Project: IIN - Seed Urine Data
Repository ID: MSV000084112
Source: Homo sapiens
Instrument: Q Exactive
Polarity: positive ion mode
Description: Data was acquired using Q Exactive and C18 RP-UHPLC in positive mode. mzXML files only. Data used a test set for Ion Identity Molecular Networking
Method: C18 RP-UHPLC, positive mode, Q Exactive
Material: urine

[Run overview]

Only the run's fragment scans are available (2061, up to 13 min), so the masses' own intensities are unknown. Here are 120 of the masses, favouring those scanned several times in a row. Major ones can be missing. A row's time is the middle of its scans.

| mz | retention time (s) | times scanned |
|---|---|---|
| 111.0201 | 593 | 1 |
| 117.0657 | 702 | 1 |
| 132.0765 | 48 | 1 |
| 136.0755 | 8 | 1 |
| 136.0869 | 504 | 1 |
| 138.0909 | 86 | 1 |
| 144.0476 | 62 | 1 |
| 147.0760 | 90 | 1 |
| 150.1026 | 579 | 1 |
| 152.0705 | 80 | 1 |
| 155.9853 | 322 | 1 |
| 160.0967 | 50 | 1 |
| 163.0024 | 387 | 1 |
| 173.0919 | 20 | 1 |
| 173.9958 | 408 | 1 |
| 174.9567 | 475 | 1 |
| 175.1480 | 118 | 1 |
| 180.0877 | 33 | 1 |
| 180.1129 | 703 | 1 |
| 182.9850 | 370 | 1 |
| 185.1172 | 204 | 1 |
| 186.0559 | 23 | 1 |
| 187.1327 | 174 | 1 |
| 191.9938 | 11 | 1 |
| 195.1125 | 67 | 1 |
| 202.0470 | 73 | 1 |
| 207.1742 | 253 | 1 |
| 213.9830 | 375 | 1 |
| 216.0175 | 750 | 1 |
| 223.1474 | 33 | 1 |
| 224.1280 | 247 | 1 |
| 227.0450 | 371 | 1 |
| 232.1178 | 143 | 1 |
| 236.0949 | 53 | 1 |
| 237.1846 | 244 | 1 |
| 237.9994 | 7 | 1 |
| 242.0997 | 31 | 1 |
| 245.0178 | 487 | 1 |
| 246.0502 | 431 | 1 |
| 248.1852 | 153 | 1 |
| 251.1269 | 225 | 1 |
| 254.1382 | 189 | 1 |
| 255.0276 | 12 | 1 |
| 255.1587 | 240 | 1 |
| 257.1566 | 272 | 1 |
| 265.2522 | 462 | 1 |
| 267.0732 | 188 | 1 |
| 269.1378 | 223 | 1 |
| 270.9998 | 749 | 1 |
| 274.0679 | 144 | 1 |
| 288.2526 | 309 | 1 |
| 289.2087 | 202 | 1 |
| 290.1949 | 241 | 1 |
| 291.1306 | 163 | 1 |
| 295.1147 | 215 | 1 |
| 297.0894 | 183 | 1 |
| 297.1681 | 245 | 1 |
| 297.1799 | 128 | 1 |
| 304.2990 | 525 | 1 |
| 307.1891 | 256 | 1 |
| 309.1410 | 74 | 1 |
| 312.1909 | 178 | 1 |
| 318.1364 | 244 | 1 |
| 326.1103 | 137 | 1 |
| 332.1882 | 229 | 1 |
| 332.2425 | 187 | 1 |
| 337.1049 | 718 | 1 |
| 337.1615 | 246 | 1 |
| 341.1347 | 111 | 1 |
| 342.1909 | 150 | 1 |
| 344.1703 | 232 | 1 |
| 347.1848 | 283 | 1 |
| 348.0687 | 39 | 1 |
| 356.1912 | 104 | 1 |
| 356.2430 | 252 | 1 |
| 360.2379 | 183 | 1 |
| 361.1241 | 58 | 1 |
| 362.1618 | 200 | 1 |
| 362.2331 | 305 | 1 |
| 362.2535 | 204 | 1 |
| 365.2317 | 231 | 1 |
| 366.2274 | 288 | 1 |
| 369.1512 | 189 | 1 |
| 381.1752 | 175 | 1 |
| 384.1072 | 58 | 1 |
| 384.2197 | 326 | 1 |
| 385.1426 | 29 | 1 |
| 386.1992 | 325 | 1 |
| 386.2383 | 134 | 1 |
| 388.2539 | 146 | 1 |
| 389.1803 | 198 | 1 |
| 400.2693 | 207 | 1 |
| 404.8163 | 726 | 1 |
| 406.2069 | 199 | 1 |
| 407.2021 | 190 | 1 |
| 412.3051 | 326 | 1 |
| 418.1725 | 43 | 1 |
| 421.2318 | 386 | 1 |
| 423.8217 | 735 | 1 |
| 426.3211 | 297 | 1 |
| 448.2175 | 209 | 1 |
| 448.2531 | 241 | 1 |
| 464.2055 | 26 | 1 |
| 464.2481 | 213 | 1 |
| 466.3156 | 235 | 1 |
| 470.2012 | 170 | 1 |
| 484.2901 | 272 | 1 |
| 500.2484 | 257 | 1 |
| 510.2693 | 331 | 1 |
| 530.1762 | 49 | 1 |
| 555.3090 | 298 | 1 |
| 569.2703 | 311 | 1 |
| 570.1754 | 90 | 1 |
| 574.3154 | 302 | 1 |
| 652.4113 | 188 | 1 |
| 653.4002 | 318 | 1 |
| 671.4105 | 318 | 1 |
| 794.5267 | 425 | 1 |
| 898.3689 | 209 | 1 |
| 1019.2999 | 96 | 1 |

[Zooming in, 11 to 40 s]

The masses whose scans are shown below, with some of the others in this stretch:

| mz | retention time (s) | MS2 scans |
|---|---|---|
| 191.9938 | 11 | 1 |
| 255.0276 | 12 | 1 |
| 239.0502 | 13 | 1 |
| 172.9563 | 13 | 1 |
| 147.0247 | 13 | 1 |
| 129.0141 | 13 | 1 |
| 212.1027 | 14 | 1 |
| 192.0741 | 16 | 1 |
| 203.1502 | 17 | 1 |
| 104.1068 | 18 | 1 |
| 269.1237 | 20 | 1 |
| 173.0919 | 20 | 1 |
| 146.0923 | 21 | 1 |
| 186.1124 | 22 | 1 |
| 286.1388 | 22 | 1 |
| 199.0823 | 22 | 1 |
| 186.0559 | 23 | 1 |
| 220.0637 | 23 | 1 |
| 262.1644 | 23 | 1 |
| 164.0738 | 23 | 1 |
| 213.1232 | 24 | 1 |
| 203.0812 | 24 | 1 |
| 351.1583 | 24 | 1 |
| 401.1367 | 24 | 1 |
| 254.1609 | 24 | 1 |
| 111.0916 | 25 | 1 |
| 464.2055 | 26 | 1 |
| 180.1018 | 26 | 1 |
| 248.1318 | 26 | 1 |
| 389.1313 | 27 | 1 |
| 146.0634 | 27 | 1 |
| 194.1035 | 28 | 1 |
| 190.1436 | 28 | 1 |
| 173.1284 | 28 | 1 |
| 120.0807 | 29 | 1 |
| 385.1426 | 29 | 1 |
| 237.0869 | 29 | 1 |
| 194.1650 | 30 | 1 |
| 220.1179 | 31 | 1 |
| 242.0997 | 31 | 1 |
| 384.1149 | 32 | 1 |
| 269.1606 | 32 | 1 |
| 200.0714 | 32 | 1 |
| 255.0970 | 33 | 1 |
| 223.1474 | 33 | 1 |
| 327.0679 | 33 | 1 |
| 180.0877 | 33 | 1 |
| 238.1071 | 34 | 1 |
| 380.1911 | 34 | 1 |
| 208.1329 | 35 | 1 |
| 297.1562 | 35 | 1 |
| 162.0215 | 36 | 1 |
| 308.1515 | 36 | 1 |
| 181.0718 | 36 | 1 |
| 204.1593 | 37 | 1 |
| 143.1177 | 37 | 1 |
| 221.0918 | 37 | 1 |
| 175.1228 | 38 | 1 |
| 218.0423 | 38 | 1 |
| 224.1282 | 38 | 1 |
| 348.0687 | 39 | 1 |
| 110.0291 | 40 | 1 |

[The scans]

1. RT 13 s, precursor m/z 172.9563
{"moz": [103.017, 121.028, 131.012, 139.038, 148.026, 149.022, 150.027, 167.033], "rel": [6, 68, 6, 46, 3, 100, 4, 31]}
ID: Reads as inorganic or metal-containing ion. A better scan would help confirm this.

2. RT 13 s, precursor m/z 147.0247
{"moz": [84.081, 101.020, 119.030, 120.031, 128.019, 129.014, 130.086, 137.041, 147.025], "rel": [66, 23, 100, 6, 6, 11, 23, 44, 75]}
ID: Probably not a sample metabolite as such: magnesium adduct ion, MgC2H7N2O4+.

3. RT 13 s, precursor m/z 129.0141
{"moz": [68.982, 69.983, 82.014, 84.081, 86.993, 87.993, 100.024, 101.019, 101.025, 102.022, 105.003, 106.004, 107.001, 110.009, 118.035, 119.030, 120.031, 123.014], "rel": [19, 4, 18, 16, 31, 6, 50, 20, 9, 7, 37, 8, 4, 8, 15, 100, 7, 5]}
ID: Probably not a sample metabolite as such: magnesium adduct ion, MgC2H5N2O3+.

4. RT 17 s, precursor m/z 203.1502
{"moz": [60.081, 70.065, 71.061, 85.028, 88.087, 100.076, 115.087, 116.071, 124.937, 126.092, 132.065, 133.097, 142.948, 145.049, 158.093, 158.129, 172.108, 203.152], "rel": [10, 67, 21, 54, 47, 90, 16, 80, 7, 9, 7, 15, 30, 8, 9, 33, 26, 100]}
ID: C8H19N4O2+; most likely C8H18N4O2 as [M+H]+. No structure assigned. Likely class: Carboxylic acids and derivatives.
Chance of each structure for C8H18N4O2 [M+H]+:
Symmetric dimethylarginine, CN=C(NC)NCCCC(N)C(=O)O (0.42)
something else (0.58)
Annotated peaks:
60.081 = C3H10N+
70.065 = C4H8N+
71.061 = C3H7N2+
85.028 = C4H5O2+
88.087 = C3H10N3+
100.076 = C5H10NO+
115.087 = C5H11N2O+ loss of C3H8N2O
116.071 = C5H10NO2+ loss of C3H9N3
126.092 = C7H12NO+ loss of CH7N3O
133.097 = C5H13N2O2+ loss of C3H6N2
158.093 = C6H12N3O2+ loss of C2H7N
158.129 = C7H16N3O+ loss of CH3NO
172.108 = C7H14N3O2+ loss of CH5N
203.152 = C8H19N4O2+ precursor

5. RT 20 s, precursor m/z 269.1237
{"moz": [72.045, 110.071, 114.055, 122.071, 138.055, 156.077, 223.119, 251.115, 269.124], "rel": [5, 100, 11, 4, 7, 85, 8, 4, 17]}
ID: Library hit: N-Acetyl-L-carnosine; C11H16N4O4; [M+H]+; CC(=O)NCCC(=O)NC(Cc1cnc[nH]1)C(=O)O. Class: Peptidomimetics.
Annotated peaks:
72.045 = C3H6NO+
110.071 = C5H8N3+ histidine immonium
114.055 = C5H8NO2+ (*C(=O)CCNC(C)=O)
122.071 = C6H8N3+
156.077 = C6H10N3O2+ (*NC(Cc1cnc[nH]1)C(=O)O)
223.119 = C10H15N4O2+ loss of CH2O2
251.115 = C11H15N4O3+ loss of H2O
269.124 = C11H17N4O4+ precursor

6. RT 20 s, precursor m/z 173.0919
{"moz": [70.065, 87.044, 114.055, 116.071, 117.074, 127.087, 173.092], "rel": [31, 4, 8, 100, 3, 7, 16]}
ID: Composition C7H13N2O3+; not identified further. Likely class: Carboxylic acids and derivatives.
Annotated peaks:
70.065 = C4H8N+
87.044 = C4H7O2+ loss of C3H6N2O
114.055 = C5H8NO2+ loss of C2H5NO
116.071 = C5H10NO2+ loss of C2H3NO
127.087 = C6H11N2O+ loss of CH2O2
173.092 = C7H13N2O3+ precursor

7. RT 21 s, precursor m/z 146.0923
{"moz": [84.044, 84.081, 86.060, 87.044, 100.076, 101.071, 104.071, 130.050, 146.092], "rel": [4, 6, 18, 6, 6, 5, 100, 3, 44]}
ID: Level 3: related to the [M+H]+ ion of Creatine, CN(CC(=O)O)C(=N)N, with +CH2 (+14.0157 Da). Likely C5H11N3O2, observed as [M+H]+. Reads as one more CH2 (methylated form or homolog). The link is tentative.
Annotated peaks:
86.060 = C4H8NO+ loss of CH4N2O
87.044 = C4H7O2+ loss of CH5N3
101.071 = C4H9N2O+ loss of CH3NO
104.071 = C4H10NO2+ loss of CH2N2
146.092 = C5H12N3O2+ precursor

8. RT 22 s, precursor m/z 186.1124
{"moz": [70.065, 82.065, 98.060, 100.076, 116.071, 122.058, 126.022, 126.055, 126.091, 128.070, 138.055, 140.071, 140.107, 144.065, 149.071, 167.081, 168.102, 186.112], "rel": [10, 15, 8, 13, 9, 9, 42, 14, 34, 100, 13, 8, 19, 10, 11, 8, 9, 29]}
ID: C9H16NO3+; most likely C9H15NO3 as [M+H]+. No structure assigned. Likely class: Carboxylic acids and derivatives.
Chance of each structure for C9H15NO3 [M+H]+:
CC(=O)CCN1CCCC1C(=O)O (in silico) (0.07)
CC(=O)CC(C)NC1CCOC1=O (in silico) (0.05)
something else (0.88)
Annotated peaks:
70.065 = C4H8N+
82.065 = C5H8N+
98.060 = C5H8NO+ loss of C4H8O2
100.076 = C5H10NO+ loss of C4H6O2
116.071 = C5H10NO2+ loss of C4H6O
126.055 = C6H8NO2+ loss of C3H8O
126.091 = C7H12NO+ loss of C2H4O2
128.070 = C6H10NO2+ loss of C3H6O
138.055 = C7H8NO2+
140.071 = C7H10NO2+ loss of C2H6O
140.107 = C8H14NO+ loss of CH2O2
144.065 = C6H10NO3+ loss of C3H6
168.102 = C9H14NO2+ loss of H2O
186.112 = C9H16NO3+ precursor

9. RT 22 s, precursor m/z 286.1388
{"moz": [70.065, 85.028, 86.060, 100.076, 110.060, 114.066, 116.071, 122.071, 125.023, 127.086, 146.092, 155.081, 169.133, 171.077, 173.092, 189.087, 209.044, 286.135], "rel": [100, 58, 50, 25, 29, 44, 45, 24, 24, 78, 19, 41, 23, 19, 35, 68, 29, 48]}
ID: C12H20N3O5+; most likely C12H19N3O5 as [M+H]+. No structure assigned. Likely class: Carboxylic acids and derivatives.
Chance of each structure for C12H19N3O5 [M+H]+:
Glycyl-prolyl-hydroxyproline, NCC(=O)N1CCCC1C(=O)N1CC(O)CC1C(=O)O (0.12)
something else (0.88)
Annotated peaks:
70.065 = C4H8N+
85.028 = C4H5O2+
86.060 = C4H8NO+
100.076 = C5H10NO+
110.060 = C6H8NO+
114.066 = C4H8N3O+
116.071 = C5H10NO2+
122.071 = C6H8N3+
125.023 = C6H5O3+
127.086 = C6H11N2O+
146.092 = C5H12N3O2+
155.081 = C7H11N2O2+
169.133 = C9H17N2O+
171.077 = C7H11N2O3+
173.092 = C7H13N2O3+
189.087 = C7H13N2O4+ loss of C5H7NO

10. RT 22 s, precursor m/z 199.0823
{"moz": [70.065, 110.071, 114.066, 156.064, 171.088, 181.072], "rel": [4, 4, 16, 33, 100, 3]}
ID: C7H11N4O3+; most likely C7H10N4O3 as [M+H]+. No structure assigned. Likely class: Diazines.
Annotated peaks:
110.071 = C5H8N3+ loss of C2H3NO3
114.066 = C4H8N3O+ loss of C3H3NO2
156.064 = C5H8N4O2+•
171.088 = C6H11N4O2+ loss of CO

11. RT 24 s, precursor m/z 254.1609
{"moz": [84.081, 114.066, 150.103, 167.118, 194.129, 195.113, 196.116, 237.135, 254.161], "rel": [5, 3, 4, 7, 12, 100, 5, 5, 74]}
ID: Composition C11H20N5O2+; not identified further. Likely class: Carboxylic acids and derivatives.
Annotated peaks:
84.081 = C5H10N+
150.103 = C8H12N3+
167.118 = C9H15N2O+ loss of C2H5N3O
194.129 = C10H16N3O+ loss of CH4N2O
195.113 = C10H15N2O2+ loss of CH5N3
237.135 = C11H17N4O2+ loss of NH3
254.161 = C11H20N5O2+ precursor

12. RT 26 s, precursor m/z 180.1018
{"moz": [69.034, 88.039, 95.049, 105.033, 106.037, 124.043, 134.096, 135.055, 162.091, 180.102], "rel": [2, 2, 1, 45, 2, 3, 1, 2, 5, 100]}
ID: C10H14NO2+; most likely C10H13NO2 as [M+H]+. No structure assigned.
Chance of each structure:
Benzoylacetone, CC(=O)CC(=O)c1ccccc1 as [M+NH4]+ (0.06)
N-(3-hydroxypropyl)benzamide, O=C(NCCCO)c1ccccc1 as [M+H]+ (0.05)
N-(2-hydroxypropyl)benzamide, CC(O)CN=C(O)c1ccccc1 as [M+H]+ (0.03)
something else (0.86)
Annotated peaks:
105.033 = C7H5O+ loss of C3H9NO
162.091 = C10H12NO+ loss of H2O
180.102 = C10H14NO2+ precursor

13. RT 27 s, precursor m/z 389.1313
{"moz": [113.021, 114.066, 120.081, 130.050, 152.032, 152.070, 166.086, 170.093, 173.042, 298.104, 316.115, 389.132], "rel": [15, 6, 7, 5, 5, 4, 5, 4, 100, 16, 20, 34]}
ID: C17H22N2NaO7+; most likely C17H22N2O7 as [M+Na]+. No structure assigned.
Chance of each structure for C17H22N2O7 [M+Na]+:
O=C(O)C1Cc2c([nH]c3ccccc23)C(C(O)C(O)C(O)C(O)CO)N1 (0.49)
Tryptophan 2-C-mannoside, NC(Cc1c(C2OC(CO)C(O)C(O)C2O)[nH]c2ccccc12)C(=O)O (0.15)
CCC(O)C(O)(O)C(O)(O)C1NC(C(=O)O)Cc2c1[nH]c1ccccc21 (0.04)
something else (0.32)
Annotated peaks:
113.021 = C3H6NaO3+
120.081 = C8H10N+
130.050 = C5H8NO3+
152.032 = C5H7NNaO3+
152.070 = C8H10NO2+
166.086 = C9H12NO2+
173.042 = C5H10NaO5+
298.104 = C15H17NNaO4+ loss of C2H5NO3
316.115 = C15H19NNaO5+ loss of C2H3NO2
389.132 = C17H22N2NaO7+ precursor

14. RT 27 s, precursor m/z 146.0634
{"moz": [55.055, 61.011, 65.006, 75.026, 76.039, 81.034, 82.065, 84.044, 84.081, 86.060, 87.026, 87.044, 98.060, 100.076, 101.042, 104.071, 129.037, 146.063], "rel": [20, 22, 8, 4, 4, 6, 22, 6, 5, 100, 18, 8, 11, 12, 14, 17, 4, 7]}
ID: Composition C6H12NOS+; not identified further.
Annotated peaks:
55.055 = C4H7+ loss of C2H5NOS
61.011 = C2H5S+ loss of C4H7NO
65.006 = CH5OS+ loss of C5H7N
75.026 = C3H7S+ loss of C3H5NO
81.034 = C5H5O+
82.065 = C5H8N+ loss of CH4OS
84.044 = C4H6NO+ loss of C2H6S
84.081 = C5H10N+ loss of CH2OS
86.060 = C4H8NO+ loss of C2H4S
87.026 = C4H7S+ loss of C2H5NO
98.060 = C5H8NO+ loss of CH4S
100.076 = C5H10NO+ loss of CH2S
101.042 = C5H9S+ loss of CH3NO
129.037 = C6H9OS+ loss of NH3
146.063 = C6H12NOS+ precursor

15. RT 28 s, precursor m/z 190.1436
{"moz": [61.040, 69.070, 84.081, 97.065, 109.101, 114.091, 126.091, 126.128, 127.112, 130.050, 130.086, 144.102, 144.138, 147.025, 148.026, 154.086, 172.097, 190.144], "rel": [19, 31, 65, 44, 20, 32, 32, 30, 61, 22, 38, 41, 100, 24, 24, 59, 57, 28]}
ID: C9H20NO3+; most likely C9H19NO3 as [M+H]+. No structure assigned. Likely class: Carboxylic acids and derivatives.
Chance of each structure for C9H19NO3 [M+H]+:
2-(2-hydroxypropylamino)-3-methylpentanoic acid, CCC(C)C(NCC(C)O)C(=O)O (0.14)
2-(2-hydroxypropylamino)-4-methylpentanoic acid, CC(C)CC(NCC(C)O)C(=O)O (0.03)
something else (0.83)
Annotated peaks:
69.070 = C5H9+
84.081 = C5H10N+
97.065 = C6H9O+
109.101 = C8H13+
114.091 = C6H12NO+ loss of C3H8O2
126.091 = C7H12NO+
126.128 = C8H16N+ loss of CH2O2 + H2O
127.112 = C8H15O+ loss of CH5NO2
130.086 = C6H12NO2+ loss of C3H8O
144.102 = C7H14NO2+ loss of C2H6O
144.138 = C8H18NO+ loss of CH2O2
190.144 = C9H20NO3+ precursor

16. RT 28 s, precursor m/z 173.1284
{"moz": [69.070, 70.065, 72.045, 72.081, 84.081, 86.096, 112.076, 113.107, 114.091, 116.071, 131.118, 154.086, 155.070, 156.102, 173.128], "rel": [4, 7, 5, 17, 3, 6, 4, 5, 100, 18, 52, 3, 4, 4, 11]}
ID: C8H17N2O2+; most likely C8H16N2O2 as [M+H]+. No structure assigned. Likely class: Carboxylic acids and derivatives.
Annotated peaks:
69.070 = C5H9+
70.065 = C4H8N+
72.045 = C3H6NO+
72.081 = C4H10N+
86.096 = C5H12N+ loss of C3H5NO2
113.107 = C6H13N2+ loss of C2H4O2
114.091 = C6H12NO+ loss of C2H5NO
116.071 = C5H10NO2+ loss of C3H7N
131.118 = C6H15N2O+ loss of C2H2O
173.128 = C8H17N2O2+ precursor

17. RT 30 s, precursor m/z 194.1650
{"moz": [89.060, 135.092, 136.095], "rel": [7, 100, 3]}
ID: Composition C11H20N3+; not identified further.
Annotated peaks:
135.092 = C8H11N2+ loss of C3H9N

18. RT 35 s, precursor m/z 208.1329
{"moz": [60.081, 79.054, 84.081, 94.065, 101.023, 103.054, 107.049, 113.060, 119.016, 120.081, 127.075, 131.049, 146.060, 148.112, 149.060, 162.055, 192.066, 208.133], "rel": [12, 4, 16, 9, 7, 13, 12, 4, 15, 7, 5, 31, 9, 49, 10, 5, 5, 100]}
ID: Composition C12H18NO2+; not identified further.
Annotated peaks:
60.081 = C3H10N+
79.054 = C6H7+
84.081 = C5H10N+
94.065 = C6H8N+
103.054 = C8H7+
107.049 = C7H7O+
113.060 = C6H9O2+ loss of C6H9N
120.081 = C8H10N+ loss of C4H8O2
127.075 = C7H11O2+ loss of C5H7N
131.049 = C9H7O+
146.060 = C9H8NO+
148.112 = C10H14N+ loss of C2H4O2
149.060 = C9H9O2+ loss of C3H9N
208.133 = C12H18NO2+ precursor

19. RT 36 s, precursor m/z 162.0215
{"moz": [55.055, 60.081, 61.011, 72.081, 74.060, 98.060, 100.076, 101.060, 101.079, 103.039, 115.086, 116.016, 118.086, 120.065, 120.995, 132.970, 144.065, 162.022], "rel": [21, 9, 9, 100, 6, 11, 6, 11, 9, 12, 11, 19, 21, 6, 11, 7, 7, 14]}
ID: Composition C5H8NO3S+; not identified further.

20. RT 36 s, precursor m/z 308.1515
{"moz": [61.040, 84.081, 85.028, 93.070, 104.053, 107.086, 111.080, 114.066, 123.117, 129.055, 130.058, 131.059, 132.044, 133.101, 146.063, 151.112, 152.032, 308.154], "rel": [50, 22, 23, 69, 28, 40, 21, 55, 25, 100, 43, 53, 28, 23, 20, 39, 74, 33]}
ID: Ion formula probably C13H26NO5S+. A better scan would help confirm this.
Annotated peaks:
84.081 = C5H10N+
85.028 = C4H5O2+
93.070 = C7H9+
104.053 = C4H10NS+
107.086 = C8H11+
111.080 = C7H11O+
123.117 = C9H15+
129.055 = C6H9O3+
132.044 = C8H6NO+
133.101 = C10H13+
146.063 = C6H12NOS+
151.112 = C10H15O+
308.154 = C13H26NO5S+ precursor

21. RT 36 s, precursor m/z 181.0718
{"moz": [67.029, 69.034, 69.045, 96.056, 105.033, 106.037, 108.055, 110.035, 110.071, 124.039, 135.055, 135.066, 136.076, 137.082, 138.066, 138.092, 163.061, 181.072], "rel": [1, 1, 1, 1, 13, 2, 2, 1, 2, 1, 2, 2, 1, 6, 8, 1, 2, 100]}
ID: Composition C7H9N4O2+; not identified further. Likely class: Imidazopyrimidines.
Annotated peaks:
67.029 = C3H3N2+
69.034 = C4H5O+
69.045 = C3H5N2+
96.056 = C4H6N3+ loss of C3H3NO2
108.055 = C5H6N3+ loss of C2H3NO2
110.035 = C4H4N3O+ loss of C3H5NO
110.071 = C5H8N3+ loss of C2HNO2
124.039 = C6H6NO2+ loss of CH3N3
135.066 = C6H7N4+ loss of CH2O2
137.082 = C6H9N4+ loss of CO2
138.066 = C6H8N3O+ loss of HNCO
163.061 = C7H7N4O+ loss of H2O
181.072 = C7H9N4O2+ precursor

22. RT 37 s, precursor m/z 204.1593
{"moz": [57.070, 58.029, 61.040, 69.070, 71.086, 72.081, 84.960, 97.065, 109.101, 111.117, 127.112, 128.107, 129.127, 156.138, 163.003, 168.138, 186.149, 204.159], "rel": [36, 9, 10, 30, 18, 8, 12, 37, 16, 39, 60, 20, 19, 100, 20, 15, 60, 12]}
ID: Composition C10H22NO3+; not identified further.
Annotated peaks:
57.070 = C4H9+
58.029 = C2H4NO+
69.070 = C5H9+
71.086 = C5H11+
72.081 = C4H10N+
97.065 = C6H9O+
109.101 = C8H13+
111.117 = C8H15+ loss of C2H7NO3
127.112 = C8H15O+ loss of C2H7NO2
128.107 = C7H14NO+ loss of C3H8O2
129.127 = C8H17O+ loss of C2H5NO2
156.138 = C9H18NO+ loss of CH4O2
168.138 = C10H18NO+ loss of 2 H2O
186.149 = C10H20NO2+ loss of H2O
204.159 = C10H22NO3+ precursor

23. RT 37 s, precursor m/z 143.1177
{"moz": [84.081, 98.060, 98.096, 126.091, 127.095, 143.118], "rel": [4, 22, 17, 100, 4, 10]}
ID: Composition C7H15N2O+; not identified further. Possibly formed in the source.
Annotated peaks:
84.081 = C5H10N+ loss of C2H5NO
98.060 = C5H8NO+ loss of C2H7N
98.096 = C6H12N+ loss of CH3NO
126.091 = C7H12NO+ loss of NH3
143.118 = C7H15N2O+ precursor

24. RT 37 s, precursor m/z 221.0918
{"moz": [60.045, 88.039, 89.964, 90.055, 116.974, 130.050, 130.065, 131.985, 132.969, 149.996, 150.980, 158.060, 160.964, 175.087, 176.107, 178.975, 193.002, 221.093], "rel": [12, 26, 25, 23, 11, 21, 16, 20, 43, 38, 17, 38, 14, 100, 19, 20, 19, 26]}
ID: C11H13N2O3+; most likely C11H12N2O3 as [M+H]+. No structure assigned.
Chance of each structure for C11H12N2O3 [M+H]+:
Oxindolylalanine, NC(CC1C(=O)Nc2ccccc21)C(=O)O (0.49)
something else (0.51)
Annotated peaks:
60.045 = C2H6NO+
88.039 = C3H6NO2+
90.055 = C3H8NO2+
130.050 = C5H8NO3+ loss of C6H5N
130.065 = C9H8N+ loss of C2H5NO3
158.060 = C10H8NO+ loss of CH5NO2
175.087 = C10H11N2O+ loss of CH2O2
221.093 = C11H13N2O3+ precursor

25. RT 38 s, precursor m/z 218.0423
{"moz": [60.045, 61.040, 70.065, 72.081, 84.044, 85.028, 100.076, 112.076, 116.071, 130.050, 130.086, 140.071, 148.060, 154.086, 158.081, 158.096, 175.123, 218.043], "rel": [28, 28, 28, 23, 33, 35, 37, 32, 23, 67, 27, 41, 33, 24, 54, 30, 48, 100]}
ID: Ion formula probably C9H9NNaO4+. Another ion of the same compound would help confirm this. Some main peaks are unassigned, so the spectrum may be mixed.

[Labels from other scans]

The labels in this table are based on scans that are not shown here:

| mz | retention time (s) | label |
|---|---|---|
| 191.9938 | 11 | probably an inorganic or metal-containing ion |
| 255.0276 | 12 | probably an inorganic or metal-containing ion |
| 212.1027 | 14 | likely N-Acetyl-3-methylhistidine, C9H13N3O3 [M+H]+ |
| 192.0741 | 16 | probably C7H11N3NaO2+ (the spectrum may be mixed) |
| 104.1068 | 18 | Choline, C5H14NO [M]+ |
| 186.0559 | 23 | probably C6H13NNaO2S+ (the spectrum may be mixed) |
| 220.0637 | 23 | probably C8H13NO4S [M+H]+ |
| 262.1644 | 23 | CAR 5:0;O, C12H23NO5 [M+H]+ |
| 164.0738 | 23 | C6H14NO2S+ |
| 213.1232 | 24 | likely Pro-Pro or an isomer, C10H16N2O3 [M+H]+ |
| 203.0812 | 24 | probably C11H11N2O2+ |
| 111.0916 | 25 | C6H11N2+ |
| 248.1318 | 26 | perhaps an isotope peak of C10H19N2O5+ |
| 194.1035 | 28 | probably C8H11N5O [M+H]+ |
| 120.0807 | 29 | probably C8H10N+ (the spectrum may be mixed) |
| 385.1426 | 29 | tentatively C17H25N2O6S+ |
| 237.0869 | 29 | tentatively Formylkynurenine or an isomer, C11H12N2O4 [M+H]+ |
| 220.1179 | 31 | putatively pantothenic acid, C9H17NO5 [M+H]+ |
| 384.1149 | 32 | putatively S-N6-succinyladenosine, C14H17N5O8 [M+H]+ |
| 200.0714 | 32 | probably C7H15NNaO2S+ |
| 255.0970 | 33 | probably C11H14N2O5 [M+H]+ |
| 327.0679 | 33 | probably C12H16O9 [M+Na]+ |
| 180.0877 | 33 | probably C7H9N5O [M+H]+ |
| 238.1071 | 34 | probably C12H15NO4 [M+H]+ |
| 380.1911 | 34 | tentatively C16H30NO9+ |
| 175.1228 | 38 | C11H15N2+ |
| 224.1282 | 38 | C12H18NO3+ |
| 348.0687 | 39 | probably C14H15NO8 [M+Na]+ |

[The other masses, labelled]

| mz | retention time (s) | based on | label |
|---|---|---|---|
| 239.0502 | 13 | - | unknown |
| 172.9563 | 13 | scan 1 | probably an inorganic or metal-containing ion |
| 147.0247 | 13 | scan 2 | probably a magnesium adduct ion |
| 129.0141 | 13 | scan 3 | probably a magnesium adduct ion |
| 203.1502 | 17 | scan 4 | probably C8H18N4O2 [M+H]+ |
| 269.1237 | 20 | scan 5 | putatively N-Acetyl-L-carnosine, C11H16N4O4 [M+H]+ |
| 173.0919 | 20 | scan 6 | C7H13N2O3+ |
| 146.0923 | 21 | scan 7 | probably C5H11N3O2 [M+H]+ |
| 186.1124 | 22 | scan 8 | probably C9H15NO3 [M+H]+ |
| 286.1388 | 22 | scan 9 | probably C12H19N3O5 [M+H]+ |
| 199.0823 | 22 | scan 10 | probably C7H10N4O3 [M+H]+ |
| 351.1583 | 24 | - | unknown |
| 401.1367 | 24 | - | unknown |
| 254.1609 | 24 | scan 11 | C11H20N5O2+ |
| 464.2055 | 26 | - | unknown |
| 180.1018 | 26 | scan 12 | probably C10H13NO2 [M+H]+ |
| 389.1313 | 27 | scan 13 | probably C17H22N2O7 [M+Na]+ |
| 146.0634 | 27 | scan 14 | C6H12NOS+ |
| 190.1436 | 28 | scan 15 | probably C9H19NO3 [M+H]+ |
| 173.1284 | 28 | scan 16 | probably C8H16N2O2 [M+H]+ |
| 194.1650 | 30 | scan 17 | C11H20N3+ |
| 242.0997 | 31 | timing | probably [M+Na]+ of the molecule that gives 220.1179 (putatively pantothenic acid) |
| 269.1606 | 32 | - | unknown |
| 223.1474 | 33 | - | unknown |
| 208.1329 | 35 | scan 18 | C12H18NO2+ |
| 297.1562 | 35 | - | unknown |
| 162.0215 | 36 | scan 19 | probably C5H8NO3S+ |
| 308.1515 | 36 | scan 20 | tentatively C13H26NO5S+ |
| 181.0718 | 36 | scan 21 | C7H9N4O2+ |
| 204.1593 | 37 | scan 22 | C10H22NO3+ |
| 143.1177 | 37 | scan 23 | C7H15N2O+ |
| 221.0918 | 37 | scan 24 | probably C11H12N2O3 [M+H]+ |
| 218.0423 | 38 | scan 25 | tentatively C9H9NNaO4+ (the spectrum may be mixed) |
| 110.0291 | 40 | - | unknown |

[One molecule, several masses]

- At 31 s, 2 masses probably come from one molecule, putatively pantothenic acid (C9H17NO5): 220.1179 [M+H]+ and 242.0997 [M+Na]+.